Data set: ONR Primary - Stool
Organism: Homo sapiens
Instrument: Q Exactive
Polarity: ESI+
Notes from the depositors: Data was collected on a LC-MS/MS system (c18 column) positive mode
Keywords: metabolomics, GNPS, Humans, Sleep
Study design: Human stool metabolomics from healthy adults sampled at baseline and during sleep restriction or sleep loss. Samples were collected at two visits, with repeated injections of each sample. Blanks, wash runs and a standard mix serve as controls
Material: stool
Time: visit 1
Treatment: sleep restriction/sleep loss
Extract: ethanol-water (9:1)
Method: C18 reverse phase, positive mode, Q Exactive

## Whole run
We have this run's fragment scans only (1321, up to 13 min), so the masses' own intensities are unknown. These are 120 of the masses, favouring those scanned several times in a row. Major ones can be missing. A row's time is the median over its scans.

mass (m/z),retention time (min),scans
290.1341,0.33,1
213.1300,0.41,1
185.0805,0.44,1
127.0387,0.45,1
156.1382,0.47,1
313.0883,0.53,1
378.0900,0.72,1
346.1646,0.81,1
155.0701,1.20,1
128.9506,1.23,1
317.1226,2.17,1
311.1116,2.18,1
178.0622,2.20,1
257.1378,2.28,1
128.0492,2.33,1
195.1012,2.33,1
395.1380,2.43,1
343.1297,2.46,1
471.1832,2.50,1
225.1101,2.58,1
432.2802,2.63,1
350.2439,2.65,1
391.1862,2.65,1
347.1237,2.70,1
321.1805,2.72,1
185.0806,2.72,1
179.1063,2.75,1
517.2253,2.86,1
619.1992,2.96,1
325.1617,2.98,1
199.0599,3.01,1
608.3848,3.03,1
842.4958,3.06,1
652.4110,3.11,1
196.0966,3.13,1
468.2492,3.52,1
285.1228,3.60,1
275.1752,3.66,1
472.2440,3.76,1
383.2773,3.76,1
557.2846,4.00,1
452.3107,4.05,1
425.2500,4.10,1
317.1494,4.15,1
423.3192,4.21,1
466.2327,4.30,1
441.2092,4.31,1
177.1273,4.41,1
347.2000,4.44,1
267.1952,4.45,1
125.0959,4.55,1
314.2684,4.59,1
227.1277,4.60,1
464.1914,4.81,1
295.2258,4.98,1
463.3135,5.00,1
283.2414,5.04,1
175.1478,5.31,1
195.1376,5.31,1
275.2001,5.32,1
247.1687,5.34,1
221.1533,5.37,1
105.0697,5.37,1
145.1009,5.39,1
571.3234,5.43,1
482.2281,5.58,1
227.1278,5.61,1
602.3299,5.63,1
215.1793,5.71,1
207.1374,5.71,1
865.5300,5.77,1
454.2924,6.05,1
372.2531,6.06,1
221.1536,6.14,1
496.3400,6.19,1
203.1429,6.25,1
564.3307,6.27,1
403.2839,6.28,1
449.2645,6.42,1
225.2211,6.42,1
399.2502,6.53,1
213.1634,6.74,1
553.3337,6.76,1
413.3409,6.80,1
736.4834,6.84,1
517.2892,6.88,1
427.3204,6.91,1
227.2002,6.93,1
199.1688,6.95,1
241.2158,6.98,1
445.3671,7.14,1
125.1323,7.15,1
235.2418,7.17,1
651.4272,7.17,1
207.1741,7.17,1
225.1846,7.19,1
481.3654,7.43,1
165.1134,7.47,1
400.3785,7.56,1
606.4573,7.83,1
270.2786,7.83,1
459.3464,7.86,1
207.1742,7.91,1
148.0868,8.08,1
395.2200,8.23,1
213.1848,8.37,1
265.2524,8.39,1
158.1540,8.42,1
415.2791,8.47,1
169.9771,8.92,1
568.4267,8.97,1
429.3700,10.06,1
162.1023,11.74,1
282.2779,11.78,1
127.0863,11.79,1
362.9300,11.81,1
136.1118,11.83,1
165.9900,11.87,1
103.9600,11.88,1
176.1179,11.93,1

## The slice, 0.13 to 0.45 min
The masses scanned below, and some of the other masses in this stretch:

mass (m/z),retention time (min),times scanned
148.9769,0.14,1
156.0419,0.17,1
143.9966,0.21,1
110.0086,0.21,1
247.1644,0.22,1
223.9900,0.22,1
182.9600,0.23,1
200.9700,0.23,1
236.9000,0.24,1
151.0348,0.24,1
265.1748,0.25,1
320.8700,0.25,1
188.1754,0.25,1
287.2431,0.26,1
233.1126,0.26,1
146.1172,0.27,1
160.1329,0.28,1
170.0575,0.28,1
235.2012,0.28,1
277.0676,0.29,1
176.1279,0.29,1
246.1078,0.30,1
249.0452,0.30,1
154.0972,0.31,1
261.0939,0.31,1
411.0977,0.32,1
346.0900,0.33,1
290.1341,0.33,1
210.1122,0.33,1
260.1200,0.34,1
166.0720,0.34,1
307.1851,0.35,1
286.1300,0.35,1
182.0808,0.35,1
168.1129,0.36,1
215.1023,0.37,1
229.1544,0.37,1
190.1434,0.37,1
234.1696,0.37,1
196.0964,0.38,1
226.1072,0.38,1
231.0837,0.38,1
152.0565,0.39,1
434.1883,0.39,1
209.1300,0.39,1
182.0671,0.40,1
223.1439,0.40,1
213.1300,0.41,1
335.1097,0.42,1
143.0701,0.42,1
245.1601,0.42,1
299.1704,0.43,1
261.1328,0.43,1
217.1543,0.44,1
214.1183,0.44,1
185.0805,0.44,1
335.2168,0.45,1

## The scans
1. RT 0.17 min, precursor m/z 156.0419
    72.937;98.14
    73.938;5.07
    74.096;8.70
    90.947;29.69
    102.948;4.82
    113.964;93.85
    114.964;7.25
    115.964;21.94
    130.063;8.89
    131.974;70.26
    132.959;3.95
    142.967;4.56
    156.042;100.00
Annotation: Reads as inorganic or metal-containing ion. A better scan would help confirm this.

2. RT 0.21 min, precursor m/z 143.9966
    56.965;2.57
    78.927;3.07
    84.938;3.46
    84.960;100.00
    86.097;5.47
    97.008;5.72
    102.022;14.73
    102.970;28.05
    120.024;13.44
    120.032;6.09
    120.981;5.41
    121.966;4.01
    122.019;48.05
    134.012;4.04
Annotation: Reads as inorganic or metal-containing ion. A better scan would help confirm this.

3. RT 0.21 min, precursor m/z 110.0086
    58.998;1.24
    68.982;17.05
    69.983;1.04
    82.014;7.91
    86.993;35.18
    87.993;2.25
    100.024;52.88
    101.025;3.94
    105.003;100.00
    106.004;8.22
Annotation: Probably not a sample metabolite as such: magnesium adduct ion, MgC3H4NO2+.

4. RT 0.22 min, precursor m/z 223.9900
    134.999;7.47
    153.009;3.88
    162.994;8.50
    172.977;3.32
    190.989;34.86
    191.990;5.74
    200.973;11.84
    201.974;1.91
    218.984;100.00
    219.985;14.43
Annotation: Reads as metal adduct ion.

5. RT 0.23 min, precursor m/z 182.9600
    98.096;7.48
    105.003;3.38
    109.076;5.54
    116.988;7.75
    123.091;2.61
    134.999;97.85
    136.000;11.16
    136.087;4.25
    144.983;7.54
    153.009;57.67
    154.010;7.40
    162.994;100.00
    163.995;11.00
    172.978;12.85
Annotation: Probably not a sample metabolite as such: calcium adduct ion, CaC6H2NO2Na+.

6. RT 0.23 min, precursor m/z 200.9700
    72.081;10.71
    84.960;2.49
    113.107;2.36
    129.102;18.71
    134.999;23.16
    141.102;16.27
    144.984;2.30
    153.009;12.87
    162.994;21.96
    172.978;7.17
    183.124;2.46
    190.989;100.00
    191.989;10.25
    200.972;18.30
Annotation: No confident formula. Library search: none.

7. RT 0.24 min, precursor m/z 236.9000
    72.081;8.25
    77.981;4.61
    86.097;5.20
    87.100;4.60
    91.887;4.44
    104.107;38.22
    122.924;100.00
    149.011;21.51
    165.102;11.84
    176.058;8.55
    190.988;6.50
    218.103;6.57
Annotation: No confident formula. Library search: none.

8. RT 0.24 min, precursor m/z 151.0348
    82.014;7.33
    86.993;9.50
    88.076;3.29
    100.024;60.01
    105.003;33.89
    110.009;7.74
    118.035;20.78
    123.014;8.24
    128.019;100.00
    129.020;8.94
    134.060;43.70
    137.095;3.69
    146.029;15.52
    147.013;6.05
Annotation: Probably not a sample metabolite as such: magnesium adduct ion, MgC5H7N2O2+.

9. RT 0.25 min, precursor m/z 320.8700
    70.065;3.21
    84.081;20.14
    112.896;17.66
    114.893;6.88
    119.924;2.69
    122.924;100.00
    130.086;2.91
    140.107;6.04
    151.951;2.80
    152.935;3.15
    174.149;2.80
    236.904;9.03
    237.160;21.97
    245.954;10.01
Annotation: Reads as inorganic or metal-containing ion. A better scan would help confirm this.

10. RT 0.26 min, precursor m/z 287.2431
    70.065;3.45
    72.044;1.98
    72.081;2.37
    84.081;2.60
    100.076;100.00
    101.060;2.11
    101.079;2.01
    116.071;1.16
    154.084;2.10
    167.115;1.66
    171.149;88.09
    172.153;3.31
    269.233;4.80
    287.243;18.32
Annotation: Likely N1,N12-Diacetylspermine, CC(=O)NCCCNCCCCNCCCNC(C)=O (C14H30N4O2, [M+H]+). Likely class: Carboximidic acids and derivatives.
Ranked candidates for C14H30N4O2 [M+H]+: N1,N12-Diacetylspermine, CC(=O)NCCCNCCCCNCCCNC(C)=O, p=73%; something else, p=27%
Peak assignments: 287.243 C14H31N4O2+ precursor; 269.233 C14H29N4O+; 171.149 C9H19N2O+ from *CCCCNCCCNC(C)=O; 100.076 C5H10NO+ from *CCCNC(C)=O

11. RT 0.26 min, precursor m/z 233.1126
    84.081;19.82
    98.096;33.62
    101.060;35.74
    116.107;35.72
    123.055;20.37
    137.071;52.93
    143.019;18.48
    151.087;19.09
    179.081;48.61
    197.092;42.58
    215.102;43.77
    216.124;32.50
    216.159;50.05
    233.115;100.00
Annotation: C9H17N2O5+; most likely C9H16N2O5 as [M+H]+. No structure assigned.
Ranked candidates for C9H16N2O5 [M+H]+: CC(O)c1ncc(C(O)C(O)C(O)CO)[nH]1, p=26%; something else, p=74%
Peak assignments: 233.115 C9H17N2O5+ precursor; 215.102 C9H15N2O4+; 197.092 C9H13N2O3+; 179.081 C9H11N2O2+; 151.087 C8H11N2O+; 137.071 C7H9N2O+; 123.055 C6H7N2O+; 116.107 C6H14NO+; 101.060 C5H9O2+; 98.096 C6H12N+; 84.081 C5H10N+

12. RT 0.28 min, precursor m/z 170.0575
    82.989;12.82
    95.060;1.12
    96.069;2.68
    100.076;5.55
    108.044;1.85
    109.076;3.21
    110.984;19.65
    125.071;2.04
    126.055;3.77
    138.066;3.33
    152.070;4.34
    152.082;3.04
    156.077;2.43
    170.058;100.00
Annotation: [M+K]+ of C6H13NO2; a weak lead is Beta-alanine betaine, C[N+](C)(C)CCC(=O)[O-] or something close to it. Another ion of the same compound would help confirm this.
Peak assignments: 170.058 C6H13KNO2+ precursor; 110.984 C3H4KO2+; 100.076 C5H10NO+; 82.989 C2H4KO+

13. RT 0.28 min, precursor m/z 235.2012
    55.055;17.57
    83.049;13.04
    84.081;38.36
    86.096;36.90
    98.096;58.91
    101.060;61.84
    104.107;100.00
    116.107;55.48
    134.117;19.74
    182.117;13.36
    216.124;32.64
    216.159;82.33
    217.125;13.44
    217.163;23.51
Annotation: Ion formula probably C11H27N2O3+.
Peak assignments: 134.117 C6H16NO2+; 116.107 C6H14NO+; 104.107 C5H14NO+; 101.060 C5H9O2+; 98.096 C6H12N+; 86.096 C5H12N+; 84.081 C5H10N+; 83.049 C5H7O+; 55.055 C4H7+

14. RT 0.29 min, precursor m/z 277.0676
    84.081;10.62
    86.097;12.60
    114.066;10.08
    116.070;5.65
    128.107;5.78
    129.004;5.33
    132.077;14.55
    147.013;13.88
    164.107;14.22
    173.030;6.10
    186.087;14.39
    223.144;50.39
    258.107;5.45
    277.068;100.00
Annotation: By mass alone: 128.107 C7H14NO+, 116.070 C5H10NO2+, 114.066 C4H8N3O+. No confident formula. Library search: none.

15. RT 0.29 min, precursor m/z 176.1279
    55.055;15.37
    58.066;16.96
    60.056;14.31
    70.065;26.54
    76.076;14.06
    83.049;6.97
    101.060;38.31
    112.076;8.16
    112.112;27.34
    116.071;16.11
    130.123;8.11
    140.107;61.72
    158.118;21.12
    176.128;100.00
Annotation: [M+H]+ of C8H17NO3; best candidate, uncertain: 5-(2-hydroxypropylamino)pentanoic acid, CC(O)CNCCCCC(=O)O.
Ranked candidates for C8H17NO3 [M+H]+: 5-(2-hydroxypropylamino)pentanoic acid, CC(O)CNCCCCC(=O)O, p=61%; 5-(3-hydroxypropylamino)pentanoic acid, O=C(O)CCCCNCCCO, p=9%; something else, p=30%
Peak assignments: 176.128 C8H18NO3+ precursor; 158.118 C8H16NO2+; 140.107 C8H14NO+; 130.123 C7H16NO+; 116.071 C5H10NO2+; 112.112 C7H14N+; 112.076 C6H10NO+; 101.060 C5H9O2+; 83.049 C5H7O+; 76.076 C3H10NO+; 70.065 C4H8N+; 58.066 C3H8N+; 55.055 C4H7+

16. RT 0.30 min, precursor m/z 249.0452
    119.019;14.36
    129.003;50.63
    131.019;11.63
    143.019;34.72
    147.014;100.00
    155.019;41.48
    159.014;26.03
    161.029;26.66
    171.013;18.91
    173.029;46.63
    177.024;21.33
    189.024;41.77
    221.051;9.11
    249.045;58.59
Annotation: Precursor loses C2H4O2 to 189.024. No confident formula. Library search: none.

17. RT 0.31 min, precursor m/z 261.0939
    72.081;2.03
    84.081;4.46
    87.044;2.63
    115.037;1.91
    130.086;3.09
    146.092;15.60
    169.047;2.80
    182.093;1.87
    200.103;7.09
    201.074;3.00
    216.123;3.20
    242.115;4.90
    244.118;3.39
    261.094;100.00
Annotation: Precursor loses C2H4O2 to 201.074, C6H10O4 to 115.037. By mass alone: 146.092 C5H12N3O2+, 87.044 C4H7O2+, 84.081 C5H10N+. No confident formula. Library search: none.

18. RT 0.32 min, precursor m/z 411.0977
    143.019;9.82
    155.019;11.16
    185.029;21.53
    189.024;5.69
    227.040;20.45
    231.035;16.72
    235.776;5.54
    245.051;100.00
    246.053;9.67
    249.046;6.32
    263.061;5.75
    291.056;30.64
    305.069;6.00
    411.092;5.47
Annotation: Precursor loses C6H12O6 to 231.035. Ranked ion formulas (unconfirmed): C19H20N2NaO5S+, score 0.08. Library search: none.

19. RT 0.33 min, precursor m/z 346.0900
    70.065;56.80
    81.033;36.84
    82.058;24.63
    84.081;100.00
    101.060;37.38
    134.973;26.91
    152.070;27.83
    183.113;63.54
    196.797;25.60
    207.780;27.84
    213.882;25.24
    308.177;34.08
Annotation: By mass alone: 101.060 C5H9O2+, 84.081 C5H10N+, 81.033 C5H5O+, 70.065 C4H8N+. No confident formula. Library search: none.

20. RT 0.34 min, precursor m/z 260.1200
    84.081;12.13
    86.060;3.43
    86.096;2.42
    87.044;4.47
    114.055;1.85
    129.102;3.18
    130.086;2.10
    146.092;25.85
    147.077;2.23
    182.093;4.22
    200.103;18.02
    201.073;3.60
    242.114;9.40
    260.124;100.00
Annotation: By mass alone: 146.092 C5H12N3O2+, 130.086 C6H12NO2+, 129.102 C6H13N2O+, 87.044 C4H7O2+, 86.060 C4H8NO+. No confident formula. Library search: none.

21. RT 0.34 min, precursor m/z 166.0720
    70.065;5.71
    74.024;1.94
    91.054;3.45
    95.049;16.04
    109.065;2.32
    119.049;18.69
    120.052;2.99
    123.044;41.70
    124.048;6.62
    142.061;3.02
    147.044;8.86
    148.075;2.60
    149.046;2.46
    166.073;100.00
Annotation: Ion formula probably C6H8N5O+.

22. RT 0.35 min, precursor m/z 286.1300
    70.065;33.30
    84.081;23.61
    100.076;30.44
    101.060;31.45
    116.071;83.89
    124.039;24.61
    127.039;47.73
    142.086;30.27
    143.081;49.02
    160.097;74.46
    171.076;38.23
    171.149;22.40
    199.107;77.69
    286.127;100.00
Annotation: By mass alone: 171.149 C9H19N2O+, 160.097 C7H14NO3+, 143.081 C6H11N2O2+, 142.086 C7H12NO2+, 127.039 C6H7O3+, 124.039 C6H6NO2+, 116.071 C5H10NO2+, 101.060 C5H9O2+, 100.076 C5H10NO+, 84.081 C5H10N+, 70.065 C4H8N+. No confident formula. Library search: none.

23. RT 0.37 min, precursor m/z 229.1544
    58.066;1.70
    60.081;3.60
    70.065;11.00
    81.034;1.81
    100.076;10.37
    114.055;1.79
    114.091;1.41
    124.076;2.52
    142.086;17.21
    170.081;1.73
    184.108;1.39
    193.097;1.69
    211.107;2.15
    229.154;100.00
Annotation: [M]+ of C11H21N2O3; best candidate, uncertain: Tmap, CC(C(=O)N1CCCC1C(=O)[O-])[N+](C)(C)C. Likely class: Carboxylic acids and derivatives.
Ranked candidates for C11H20N2O3 [M]+: Tmap, CC(C(=O)N1CCCC1C(=O)[O-])[N+](C)(C)C, p=67%; something else, p=33%
Peak assignments: 229.154 C11H21N2O3+ precursor; 170.081 C8H12NO3+; 142.086 C7H12NO2+; 124.076 C7H10NO+; 114.091 C6H12NO+; 114.055 C5H8NO2+; 100.076 C5H10NO+; 81.034 C5H5O+; 70.065 C4H8N+; 60.081 C3H10N+; 58.066 C3H8N+

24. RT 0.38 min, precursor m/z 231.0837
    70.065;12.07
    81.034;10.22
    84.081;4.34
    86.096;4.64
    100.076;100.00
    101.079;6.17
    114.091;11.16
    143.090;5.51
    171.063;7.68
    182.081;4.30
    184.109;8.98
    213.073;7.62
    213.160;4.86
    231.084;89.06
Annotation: By mass alone: 100.076 C5H10NO+, 81.034 C5H5O+, 70.065 C4H8N+. No confident formula. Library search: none.

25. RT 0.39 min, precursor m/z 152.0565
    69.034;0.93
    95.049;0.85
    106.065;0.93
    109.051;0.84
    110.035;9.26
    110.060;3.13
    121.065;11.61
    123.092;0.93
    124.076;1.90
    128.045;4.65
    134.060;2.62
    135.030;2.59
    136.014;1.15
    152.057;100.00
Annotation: The ion is C5H6N5O+.

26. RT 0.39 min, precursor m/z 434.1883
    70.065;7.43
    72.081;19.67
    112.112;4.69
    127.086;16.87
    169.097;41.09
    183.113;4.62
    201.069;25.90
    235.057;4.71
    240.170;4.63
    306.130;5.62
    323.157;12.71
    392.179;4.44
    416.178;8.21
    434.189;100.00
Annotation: C17H32N5O4S2+; most likely C17H31N5O4S2 as [M+H]+. No structure assigned. Likely class: Carboxylic acids and derivatives.
Peak assignments: 434.189 C17H32N5O4S2+ precursor; 416.178 C17H30N5O3S2+; 392.179 C15H30N5O3S2+; 323.157 C12H27N4O2S2+; 306.130 C12H24N3O2S2+; 240.170 C12H22N3O2+; 183.113 C9H15N2O2+; 169.097 C8H13N2O2+; 127.086 C6H11N2O+; 112.112 C7H14N+; 72.081 C4H10N+; 70.065 C4H8N+

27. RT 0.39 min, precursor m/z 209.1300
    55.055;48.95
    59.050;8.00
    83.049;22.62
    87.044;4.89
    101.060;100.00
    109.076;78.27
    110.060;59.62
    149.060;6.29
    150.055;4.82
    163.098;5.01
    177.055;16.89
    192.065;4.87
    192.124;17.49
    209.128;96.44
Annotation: By mass alone: 110.060 C6H8NO+, 109.076 C6H9N2+, 101.060 C5H9O2+, 83.049 C5H7O+, 59.050 C3H7O+, 55.055 C4H7+. No confident formula. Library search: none.

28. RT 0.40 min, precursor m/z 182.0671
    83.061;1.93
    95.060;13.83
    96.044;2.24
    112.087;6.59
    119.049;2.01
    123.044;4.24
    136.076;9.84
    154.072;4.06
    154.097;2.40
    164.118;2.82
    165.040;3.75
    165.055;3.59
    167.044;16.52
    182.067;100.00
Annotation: C6H8N5O2+; most likely C6H7N5O2 as [M+H]+. No structure assigned.
Peak assignments: 182.067 C6H8N5O2+ precursor; 167.044 C5H5N5O2+•; 165.040 C6H5N4O2+; 154.072 C5H8N5O+; 95.060 C5H7N2+; 83.061 C4H7N2+

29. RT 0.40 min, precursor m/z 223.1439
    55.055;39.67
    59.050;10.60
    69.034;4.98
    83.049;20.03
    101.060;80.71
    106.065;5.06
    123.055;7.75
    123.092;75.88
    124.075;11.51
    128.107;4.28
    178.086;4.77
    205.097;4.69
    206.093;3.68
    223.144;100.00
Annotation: The ion is C12H19N2O2+. A better scan would help confirm this.
Peak assignments: 223.144 C12H19N2O2+ precursor; 178.086 C10H12NO2+; 128.107 C7H14NO+; 124.075 C7H10NO+; 123.092 C7H11N2+; 123.055 C6H7N2O+; 106.065 C7H8N+; 101.060 C5H9O2+; 83.049 C5H7O+; 69.034 C4H5O+; 59.050 C3H7O+; 55.055 C4H7+

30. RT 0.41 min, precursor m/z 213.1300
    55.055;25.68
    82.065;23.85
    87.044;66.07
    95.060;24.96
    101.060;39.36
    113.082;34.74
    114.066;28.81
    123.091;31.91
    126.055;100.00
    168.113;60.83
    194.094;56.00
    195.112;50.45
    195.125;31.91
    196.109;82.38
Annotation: By mass alone: 55.055 C4H7+. No confident formula. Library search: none.

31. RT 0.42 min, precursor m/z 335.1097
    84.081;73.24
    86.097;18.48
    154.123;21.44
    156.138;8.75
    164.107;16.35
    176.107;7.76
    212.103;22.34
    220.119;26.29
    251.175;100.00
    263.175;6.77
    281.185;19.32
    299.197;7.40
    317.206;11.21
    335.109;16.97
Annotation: By mass alone: 164.107 C10H14NO+, 156.138 C9H18NO+, 154.123 C9H16NO+, 86.097 C5H12N+, 84.081 C5H10N+. No confident formula. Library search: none.

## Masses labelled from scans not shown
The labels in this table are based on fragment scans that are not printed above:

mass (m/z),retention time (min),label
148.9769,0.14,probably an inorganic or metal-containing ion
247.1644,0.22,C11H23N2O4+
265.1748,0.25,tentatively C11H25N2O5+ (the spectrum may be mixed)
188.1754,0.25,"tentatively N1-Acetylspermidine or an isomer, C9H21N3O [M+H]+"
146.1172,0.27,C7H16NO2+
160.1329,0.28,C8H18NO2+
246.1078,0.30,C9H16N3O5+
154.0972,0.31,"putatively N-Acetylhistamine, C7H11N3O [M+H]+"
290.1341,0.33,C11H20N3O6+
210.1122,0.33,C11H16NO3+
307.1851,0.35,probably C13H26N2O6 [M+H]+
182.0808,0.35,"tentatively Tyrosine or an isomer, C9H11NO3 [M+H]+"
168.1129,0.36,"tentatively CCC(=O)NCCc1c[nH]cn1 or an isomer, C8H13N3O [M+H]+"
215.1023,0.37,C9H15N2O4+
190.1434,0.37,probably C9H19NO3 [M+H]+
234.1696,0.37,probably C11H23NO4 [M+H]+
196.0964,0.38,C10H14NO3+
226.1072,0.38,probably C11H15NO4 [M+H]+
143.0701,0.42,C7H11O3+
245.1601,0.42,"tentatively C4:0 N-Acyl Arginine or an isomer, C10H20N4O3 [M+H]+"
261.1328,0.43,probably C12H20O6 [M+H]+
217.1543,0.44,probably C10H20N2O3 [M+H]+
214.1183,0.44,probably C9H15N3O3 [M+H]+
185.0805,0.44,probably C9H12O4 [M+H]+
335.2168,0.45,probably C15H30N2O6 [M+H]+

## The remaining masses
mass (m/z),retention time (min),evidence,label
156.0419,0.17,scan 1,probably an inorganic or metal-containing ion
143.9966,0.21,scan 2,probably an inorganic or metal-containing ion
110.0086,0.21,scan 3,probably a magnesium adduct ion
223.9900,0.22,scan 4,probably a metal adduct ion
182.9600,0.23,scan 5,probably a calcium adduct ion
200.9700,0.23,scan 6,unassigned
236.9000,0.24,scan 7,unassigned
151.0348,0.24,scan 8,probably a magnesium adduct ion
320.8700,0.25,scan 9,probably an inorganic or metal-containing ion
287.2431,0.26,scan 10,"likely N1,N12-Diacetylspermine, C14H30N4O2 [M+H]+"
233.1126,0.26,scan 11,probably C9H16N2O5 [M+H]+
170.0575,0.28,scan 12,"tentatively Beta-alanine betaine or an isomer, C6H13NO2 [M+K]+"
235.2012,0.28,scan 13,tentatively C11H27N2O3+
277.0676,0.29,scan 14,unassigned
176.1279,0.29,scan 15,"tentatively 5-(2-hydroxypropylamino)pentanoic acid, C8H17NO3 [M+H]+"
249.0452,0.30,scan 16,unassigned
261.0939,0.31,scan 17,unassigned
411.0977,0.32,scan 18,unassigned
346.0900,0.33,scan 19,unassigned
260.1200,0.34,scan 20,unassigned
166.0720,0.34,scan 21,tentatively C6H8N5O+
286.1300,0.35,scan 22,unassigned
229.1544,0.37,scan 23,"tentatively Tmap, C11H21N2O3 [M]+"
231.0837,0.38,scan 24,unassigned
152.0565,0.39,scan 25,probably C5H6N5O+
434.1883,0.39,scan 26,probably C17H31N5O4S2 [M+H]+
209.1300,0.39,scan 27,unassigned
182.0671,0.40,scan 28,probably C6H7N5O2 [M+H]+
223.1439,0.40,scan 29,probably C12H19N2O2+
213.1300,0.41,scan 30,unassigned
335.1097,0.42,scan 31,unassigned
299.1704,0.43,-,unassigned